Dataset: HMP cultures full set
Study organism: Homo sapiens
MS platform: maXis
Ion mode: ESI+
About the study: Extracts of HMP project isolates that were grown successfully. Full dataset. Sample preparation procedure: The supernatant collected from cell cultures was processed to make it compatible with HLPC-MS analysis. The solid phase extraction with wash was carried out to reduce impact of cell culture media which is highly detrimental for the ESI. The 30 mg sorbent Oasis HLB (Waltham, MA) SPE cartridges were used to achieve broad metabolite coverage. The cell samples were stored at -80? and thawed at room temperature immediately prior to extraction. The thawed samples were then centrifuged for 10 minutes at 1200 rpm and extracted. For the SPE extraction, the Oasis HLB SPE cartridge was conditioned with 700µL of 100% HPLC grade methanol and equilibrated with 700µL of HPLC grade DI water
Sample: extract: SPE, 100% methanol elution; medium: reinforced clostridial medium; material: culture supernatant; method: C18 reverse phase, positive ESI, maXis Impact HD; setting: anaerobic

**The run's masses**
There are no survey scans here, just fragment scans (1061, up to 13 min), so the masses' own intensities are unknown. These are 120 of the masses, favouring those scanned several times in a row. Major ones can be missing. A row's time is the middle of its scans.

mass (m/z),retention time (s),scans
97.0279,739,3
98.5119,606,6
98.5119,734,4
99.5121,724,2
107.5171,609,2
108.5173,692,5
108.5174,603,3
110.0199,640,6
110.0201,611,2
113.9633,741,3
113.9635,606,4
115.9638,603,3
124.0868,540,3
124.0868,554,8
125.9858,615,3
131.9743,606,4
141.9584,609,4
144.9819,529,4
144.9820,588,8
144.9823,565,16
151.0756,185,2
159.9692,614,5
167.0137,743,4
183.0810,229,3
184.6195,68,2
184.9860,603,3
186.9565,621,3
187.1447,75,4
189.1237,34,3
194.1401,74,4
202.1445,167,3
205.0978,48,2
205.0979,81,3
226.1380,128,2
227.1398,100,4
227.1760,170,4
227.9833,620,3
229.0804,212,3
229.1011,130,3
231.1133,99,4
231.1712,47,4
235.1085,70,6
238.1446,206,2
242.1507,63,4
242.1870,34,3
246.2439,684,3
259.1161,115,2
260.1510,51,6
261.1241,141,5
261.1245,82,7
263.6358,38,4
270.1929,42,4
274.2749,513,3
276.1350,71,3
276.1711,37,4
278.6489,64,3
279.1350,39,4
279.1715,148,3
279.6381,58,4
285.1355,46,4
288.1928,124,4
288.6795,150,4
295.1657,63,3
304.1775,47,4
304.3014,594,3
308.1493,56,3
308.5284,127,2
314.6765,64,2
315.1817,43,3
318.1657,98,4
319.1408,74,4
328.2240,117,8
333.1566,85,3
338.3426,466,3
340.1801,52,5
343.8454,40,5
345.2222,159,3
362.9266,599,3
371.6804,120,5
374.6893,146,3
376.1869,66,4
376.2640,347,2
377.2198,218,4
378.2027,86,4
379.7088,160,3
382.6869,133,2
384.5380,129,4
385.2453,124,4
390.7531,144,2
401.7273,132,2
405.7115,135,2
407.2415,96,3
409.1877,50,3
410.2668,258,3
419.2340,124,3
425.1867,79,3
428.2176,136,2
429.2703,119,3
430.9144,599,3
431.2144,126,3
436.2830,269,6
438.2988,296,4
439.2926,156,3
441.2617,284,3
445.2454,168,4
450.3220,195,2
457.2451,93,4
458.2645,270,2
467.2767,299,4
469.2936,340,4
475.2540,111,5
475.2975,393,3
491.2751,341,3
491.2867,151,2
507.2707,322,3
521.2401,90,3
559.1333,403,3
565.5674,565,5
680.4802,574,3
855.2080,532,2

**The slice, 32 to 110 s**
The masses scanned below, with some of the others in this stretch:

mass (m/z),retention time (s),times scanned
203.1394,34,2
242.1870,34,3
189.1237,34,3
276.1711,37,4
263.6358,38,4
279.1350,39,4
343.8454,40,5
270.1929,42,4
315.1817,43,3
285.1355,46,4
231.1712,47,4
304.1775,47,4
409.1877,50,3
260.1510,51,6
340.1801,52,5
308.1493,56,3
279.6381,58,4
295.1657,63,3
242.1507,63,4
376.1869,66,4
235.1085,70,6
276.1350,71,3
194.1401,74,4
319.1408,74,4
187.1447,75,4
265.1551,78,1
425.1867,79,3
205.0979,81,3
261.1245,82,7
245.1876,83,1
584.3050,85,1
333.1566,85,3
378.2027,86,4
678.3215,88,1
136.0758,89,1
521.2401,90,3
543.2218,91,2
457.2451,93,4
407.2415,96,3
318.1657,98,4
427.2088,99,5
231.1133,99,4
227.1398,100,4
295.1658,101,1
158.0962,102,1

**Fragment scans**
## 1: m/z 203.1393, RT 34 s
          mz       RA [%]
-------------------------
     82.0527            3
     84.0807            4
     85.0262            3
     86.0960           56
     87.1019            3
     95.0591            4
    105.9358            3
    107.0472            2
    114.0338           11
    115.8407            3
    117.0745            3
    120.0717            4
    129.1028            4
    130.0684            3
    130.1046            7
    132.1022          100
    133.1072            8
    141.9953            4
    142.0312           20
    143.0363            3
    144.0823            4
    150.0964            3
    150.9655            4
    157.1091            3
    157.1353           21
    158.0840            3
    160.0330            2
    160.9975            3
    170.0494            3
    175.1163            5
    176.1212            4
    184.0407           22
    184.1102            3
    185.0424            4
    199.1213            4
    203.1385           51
Likely formula C9H18N2O3 ([M+H]+, ion C9H19N2O3+). (p = 0.97). Likely class: Carboxylic acids and derivatives.
Peak assignments:
  86.0960: C5H12N+
  132.1022: C6H14NO2+
  203.1385: precursor

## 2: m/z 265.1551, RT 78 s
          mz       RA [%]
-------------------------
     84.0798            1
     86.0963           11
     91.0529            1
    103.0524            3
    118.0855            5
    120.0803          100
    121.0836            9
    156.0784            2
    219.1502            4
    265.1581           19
[M+H]+ of Phenylalanylvaline (C14H20N2O3); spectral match. CC(C)C(NC(=O)C(N)Cc1ccccc1)C(=O)O. Class: Organic acids and derivatives > Carboxylic acids and derivatives.
Peak assignments:
  84.0798: C5H10N+
  86.0963: C5H12N+
  118.0855: C5H12NO2+
  120.0803: C8H10N+ phenylalanine immonium

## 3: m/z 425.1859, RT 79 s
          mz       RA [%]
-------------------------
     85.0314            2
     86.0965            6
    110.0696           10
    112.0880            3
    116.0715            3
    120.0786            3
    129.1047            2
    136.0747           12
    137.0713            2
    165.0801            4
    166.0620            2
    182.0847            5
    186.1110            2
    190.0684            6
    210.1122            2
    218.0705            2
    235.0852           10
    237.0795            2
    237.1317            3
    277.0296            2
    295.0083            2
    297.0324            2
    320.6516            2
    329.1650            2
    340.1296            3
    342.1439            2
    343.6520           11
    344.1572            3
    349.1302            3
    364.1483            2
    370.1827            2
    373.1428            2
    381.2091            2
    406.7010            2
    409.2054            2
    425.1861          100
By mass alone: 137.0713 C7H9N2O+, 86.0965 C5H12N+. No formula scored well. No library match.

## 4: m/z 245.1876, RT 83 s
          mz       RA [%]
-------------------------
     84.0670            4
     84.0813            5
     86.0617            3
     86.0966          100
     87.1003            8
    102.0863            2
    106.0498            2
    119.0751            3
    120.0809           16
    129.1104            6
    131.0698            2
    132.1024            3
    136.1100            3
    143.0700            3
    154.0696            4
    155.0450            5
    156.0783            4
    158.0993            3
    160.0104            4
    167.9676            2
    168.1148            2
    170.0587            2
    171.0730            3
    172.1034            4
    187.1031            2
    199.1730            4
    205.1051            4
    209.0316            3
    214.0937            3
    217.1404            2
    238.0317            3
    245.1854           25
Likely formula C12H24N2O3 ([M+H]+, ion C12H25N2O3+). (p = 0.80). Likely class: Carboxylic acids and derivatives. This scan alone may not settle the call.
Peak assignments:
  84.0813: C5H10N+
  86.0966: C5H12N+
  120.0809: C8H10N+
  245.1854: precursor
Chance of each structure for C12H24N2O3 [M+H]+:
  Leucylleucine, CC(C)CC(N)C(=O)NC(CC(C)C)C(=O)O (20%)
  H-Leu-Ile-OH, CCC(C)C(NC(=O)C(N)CC(C)C)C(=O)O (5%)
  other (75%)

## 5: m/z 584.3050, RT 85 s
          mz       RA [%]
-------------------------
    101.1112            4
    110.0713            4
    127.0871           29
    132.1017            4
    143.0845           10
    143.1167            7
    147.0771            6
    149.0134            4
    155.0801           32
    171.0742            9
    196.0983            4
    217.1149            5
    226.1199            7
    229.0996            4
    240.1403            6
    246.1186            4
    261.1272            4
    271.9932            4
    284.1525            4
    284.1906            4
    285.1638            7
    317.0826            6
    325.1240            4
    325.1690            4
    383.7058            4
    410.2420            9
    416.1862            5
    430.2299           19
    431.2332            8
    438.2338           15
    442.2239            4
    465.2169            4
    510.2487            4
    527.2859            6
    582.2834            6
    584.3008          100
Likely formula C25H41N7O9 ([M+H]+, ion C25H42N7O9+). This scan alone may not settle the call. (p = 0.75).
Peak assignments:
  110.0713: C5H8N3+
  127.0871: C6H11N2O+
  132.1017: C6H14NO2+
  143.0845: C11H11+
  147.0771: C5H11N2O3+
  155.0801: C5H9N5O+•
  171.0742: C5H9N5O2+•
  226.1199: C12H18O4+•
  246.1186: C8H16N5O4+
  261.1272: C19H17O+
  284.1525: C17H20N2O2+•
  325.1240: C11H21N2O9+
  430.2299: C18H32N5O7+
  438.2338: C20H32N5O6+
  442.2239: C14H32N7O9+
  465.2169: C16H31N7O9+•
  584.3008: precursor

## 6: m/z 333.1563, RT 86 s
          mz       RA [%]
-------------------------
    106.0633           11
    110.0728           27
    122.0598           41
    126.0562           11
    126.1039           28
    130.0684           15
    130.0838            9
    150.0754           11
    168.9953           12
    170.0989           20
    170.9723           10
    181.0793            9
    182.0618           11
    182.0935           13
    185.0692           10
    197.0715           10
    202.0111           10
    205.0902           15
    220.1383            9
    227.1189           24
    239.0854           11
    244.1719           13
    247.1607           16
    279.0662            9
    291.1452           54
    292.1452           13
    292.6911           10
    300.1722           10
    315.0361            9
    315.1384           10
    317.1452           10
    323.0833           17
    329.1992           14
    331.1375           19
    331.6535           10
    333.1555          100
Best ion formula, uncertain: C16H21N4O4+.

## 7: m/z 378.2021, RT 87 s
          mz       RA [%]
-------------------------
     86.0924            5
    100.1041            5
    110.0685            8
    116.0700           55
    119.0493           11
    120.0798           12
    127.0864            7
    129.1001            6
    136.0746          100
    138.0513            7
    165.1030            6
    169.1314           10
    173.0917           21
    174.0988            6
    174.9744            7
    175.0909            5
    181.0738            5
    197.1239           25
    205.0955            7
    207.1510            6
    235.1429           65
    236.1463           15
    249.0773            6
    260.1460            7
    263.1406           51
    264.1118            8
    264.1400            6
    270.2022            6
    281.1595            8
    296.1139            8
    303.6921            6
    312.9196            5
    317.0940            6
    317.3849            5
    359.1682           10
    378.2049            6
The ion is C19H28N3O5+. This scan alone may not settle the call.

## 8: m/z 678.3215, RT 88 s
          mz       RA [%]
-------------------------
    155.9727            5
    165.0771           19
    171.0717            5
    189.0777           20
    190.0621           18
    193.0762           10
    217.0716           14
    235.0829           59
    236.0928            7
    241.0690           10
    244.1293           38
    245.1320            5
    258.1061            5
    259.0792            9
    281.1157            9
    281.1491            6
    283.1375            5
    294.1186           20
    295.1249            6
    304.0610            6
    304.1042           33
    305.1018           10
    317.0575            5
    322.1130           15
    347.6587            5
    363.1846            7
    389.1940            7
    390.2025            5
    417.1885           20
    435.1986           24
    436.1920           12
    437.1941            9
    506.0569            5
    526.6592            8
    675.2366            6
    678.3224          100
Best ion formula, uncertain: C29H44N9O10+. This scan alone may not settle the call. (p = 0.82).
Peak assignments:
  165.0771: C7H9N4O+
  189.0777: C9H9N4O+
  190.0621: C11H10O3+•
  193.0762: C13H9N2+
  217.0716: C10H9N4O2+
  235.0829: C10H11N4O3+
  236.0928: C13H10N5+
  241.0690: C9H11N3O5+•
  244.1293: C10H18N3O4+
  259.0792: C7H11N6O5+
  281.1157: C16H15N3O2+•
  281.1491: C14H21N2O4+
  305.1018: C16H17O6+
  322.1130: C12H20NO9+
  417.1885: C19H25N6O5+
  678.3224: precursor

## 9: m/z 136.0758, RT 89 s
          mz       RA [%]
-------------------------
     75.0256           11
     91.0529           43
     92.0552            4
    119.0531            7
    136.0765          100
The ion is C8H10NO+. Possibly formed in the source.

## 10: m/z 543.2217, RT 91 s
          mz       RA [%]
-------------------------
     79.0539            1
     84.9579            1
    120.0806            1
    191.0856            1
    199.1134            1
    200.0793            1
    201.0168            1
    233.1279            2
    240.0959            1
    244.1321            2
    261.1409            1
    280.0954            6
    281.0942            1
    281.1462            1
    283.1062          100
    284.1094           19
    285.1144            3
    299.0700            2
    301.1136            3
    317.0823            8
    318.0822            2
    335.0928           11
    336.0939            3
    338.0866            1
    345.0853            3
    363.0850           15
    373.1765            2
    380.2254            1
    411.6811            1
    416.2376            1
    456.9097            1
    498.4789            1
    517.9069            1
The ion is C28H32N4NaO6+.

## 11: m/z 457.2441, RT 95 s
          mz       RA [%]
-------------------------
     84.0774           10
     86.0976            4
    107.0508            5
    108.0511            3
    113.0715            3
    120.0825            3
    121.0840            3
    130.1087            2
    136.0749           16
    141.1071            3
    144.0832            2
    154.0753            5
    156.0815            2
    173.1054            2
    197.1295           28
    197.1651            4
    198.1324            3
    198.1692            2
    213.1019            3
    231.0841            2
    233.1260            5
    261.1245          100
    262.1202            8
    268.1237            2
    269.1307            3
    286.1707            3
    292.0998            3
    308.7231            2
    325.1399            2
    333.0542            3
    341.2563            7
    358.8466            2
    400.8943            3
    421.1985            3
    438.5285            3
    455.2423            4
Likely formula C24H32N4O5 ([M+H]+, ion C24H33N4O5+).

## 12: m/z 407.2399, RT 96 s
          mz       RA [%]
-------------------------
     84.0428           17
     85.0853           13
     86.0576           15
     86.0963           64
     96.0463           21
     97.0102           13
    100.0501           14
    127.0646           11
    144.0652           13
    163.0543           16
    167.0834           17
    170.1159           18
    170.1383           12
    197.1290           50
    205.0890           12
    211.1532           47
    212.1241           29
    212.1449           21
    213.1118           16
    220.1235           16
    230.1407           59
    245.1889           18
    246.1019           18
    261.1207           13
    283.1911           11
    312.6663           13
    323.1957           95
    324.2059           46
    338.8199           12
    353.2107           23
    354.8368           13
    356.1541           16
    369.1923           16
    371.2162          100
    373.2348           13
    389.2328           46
Best ion formula, uncertain: C18H35N2O8+.

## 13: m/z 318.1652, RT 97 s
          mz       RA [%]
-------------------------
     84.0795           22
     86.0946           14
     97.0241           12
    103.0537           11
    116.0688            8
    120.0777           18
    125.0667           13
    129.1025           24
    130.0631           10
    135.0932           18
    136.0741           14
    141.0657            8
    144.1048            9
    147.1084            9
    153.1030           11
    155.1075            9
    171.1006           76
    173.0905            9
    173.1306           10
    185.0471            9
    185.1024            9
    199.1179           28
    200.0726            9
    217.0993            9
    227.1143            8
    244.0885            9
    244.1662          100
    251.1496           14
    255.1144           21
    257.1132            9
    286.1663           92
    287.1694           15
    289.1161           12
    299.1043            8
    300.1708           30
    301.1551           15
Best ion formula, uncertain: C13H24N3O6+. This scan alone may not settle the call.

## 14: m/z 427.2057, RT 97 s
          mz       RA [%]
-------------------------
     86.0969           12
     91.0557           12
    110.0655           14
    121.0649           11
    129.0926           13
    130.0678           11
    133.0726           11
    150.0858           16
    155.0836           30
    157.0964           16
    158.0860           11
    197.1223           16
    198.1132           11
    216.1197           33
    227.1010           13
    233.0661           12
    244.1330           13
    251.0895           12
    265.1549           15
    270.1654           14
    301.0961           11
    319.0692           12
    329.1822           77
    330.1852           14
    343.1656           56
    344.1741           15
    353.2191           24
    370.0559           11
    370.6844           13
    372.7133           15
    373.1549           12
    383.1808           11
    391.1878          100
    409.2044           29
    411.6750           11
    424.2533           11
By mass alone: 121.0649 C8H9O+, 86.0969 C5H12N+. No formula scored well. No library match.

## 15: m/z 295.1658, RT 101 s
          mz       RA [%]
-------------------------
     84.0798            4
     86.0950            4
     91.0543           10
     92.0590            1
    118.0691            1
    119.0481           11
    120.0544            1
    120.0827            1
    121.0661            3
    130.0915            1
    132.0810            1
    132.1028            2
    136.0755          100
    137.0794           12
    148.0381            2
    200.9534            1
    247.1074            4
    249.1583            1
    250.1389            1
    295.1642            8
[M+H]+ of C15H22N2O4; a weak lead is H-Tyr-Ile-OH, CCC(C)C(NC(=O)C(N)Cc1ccc(O)cc1)C(=O)O or something close to it. (p = 0.54). Likely class: Carboxylic acids and derivatives. This scan alone may not settle the call.
Peak assignments:
  84.0798: C5H10N+
  91.0543: C7H7+
  119.0481: C8H7O+
  136.0755: C8H10NO+
  295.1642: precursor
Chance of each structure for C15H22N2O4 [M+H]+:
  H-Tyr-Ile-OH, CCC(C)C(NC(=O)C(N)Cc1ccc(O)cc1)C(=O)O (12%)
  H-Tyr-Leu-OH, CC(C)CC(NC(=O)C(N)Cc1ccc(O)cc1)C(=O)O (6%)
  other (82%)

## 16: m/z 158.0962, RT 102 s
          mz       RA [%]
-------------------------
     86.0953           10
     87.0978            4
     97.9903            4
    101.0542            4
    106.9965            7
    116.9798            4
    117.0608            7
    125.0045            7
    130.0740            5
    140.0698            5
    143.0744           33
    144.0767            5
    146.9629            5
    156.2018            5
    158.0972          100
The ion is C11H12N+. This scan alone may not settle the call.

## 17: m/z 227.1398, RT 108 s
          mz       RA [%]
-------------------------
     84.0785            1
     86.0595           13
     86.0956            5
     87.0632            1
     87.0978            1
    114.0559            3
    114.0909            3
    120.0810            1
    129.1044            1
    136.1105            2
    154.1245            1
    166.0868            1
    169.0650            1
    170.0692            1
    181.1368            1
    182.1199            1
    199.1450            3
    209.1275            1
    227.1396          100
Likely formula C11H18N2O3 ([M+H]+, ion C11H19N2O3+). (p = 0.93). Likely class: Carboxylic acids and derivatives. This scan alone may not settle the call.
Peak assignments:
  86.0595: C4H8NO+
  86.0956: C5H12N+
  114.0909: C6H12NO+
  120.0810: C8H10N+
  166.0868: C9H12NO2+
  209.1275: C11H17N2O2+
  227.1396: precursor
Chance of each structure for C11H18N2O3 [M+H]+:
  cyclo(L-Leu-L-4-Hyp), CC(C)CC1NC(=O)C2CC(O)CN2C1=O (15%)
  CCC(C)C1NC(=O)C2CC(O)CN2C1=O (11%)
  CC(C)CC1NC(=O)C2C(O)CCN2C1=O (9%)
  CCC(C)C1NC(=O)C2C(O)CCN2C1=O (8%)
  CCC(C)C1NC(=O)C2CCC(O)N2C1=O (4%)
  other (53%)

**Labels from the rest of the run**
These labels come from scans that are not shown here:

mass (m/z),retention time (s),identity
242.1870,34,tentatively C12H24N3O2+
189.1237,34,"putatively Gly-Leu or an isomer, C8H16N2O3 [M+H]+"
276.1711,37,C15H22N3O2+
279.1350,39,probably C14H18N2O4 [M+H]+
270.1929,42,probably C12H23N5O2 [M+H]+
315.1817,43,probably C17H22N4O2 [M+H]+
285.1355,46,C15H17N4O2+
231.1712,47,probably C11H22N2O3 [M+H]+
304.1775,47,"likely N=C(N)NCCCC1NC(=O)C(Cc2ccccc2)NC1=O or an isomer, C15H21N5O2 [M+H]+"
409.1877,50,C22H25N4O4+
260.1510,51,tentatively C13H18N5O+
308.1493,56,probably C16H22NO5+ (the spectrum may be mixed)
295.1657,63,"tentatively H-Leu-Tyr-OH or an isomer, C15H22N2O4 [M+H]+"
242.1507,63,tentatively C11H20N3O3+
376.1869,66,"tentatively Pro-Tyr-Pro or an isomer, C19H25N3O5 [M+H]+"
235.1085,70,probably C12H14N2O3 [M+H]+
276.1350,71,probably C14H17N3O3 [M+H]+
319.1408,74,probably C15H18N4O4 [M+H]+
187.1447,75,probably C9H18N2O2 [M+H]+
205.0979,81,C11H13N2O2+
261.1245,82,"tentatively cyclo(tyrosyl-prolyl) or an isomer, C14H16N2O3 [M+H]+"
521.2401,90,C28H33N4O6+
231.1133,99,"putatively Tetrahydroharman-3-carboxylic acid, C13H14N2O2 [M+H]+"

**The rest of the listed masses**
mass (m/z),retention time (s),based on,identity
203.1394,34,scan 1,probably C9H18N2O3 [M+H]+
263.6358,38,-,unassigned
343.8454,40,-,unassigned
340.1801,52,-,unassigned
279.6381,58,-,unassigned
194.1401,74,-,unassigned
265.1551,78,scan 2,"putatively Phenylalanylvaline, C14H20N2O3 [M+H]+"
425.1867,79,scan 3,unassigned
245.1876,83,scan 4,probably C12H24N2O3 [M+H]+
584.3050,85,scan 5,probably C25H41N7O9 [M+H]+
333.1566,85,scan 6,tentatively C16H21N4O4+
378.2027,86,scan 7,probably C19H28N3O5+
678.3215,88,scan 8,tentatively C29H44N9O10+
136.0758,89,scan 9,probably C8H10NO+
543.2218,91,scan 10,probably C28H32N4NaO6+
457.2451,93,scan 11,probably C24H32N4O5 [M+H]+
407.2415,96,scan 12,tentatively C18H35N2O8+
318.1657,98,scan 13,tentatively C13H24N3O6+
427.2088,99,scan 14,unassigned
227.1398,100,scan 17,probably C11H18N2O3 [M+H]+
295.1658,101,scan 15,"tentatively H-Tyr-Ile-OH or an isomer, C15H22N2O4 [M+H]+"
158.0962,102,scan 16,probably C11H12N+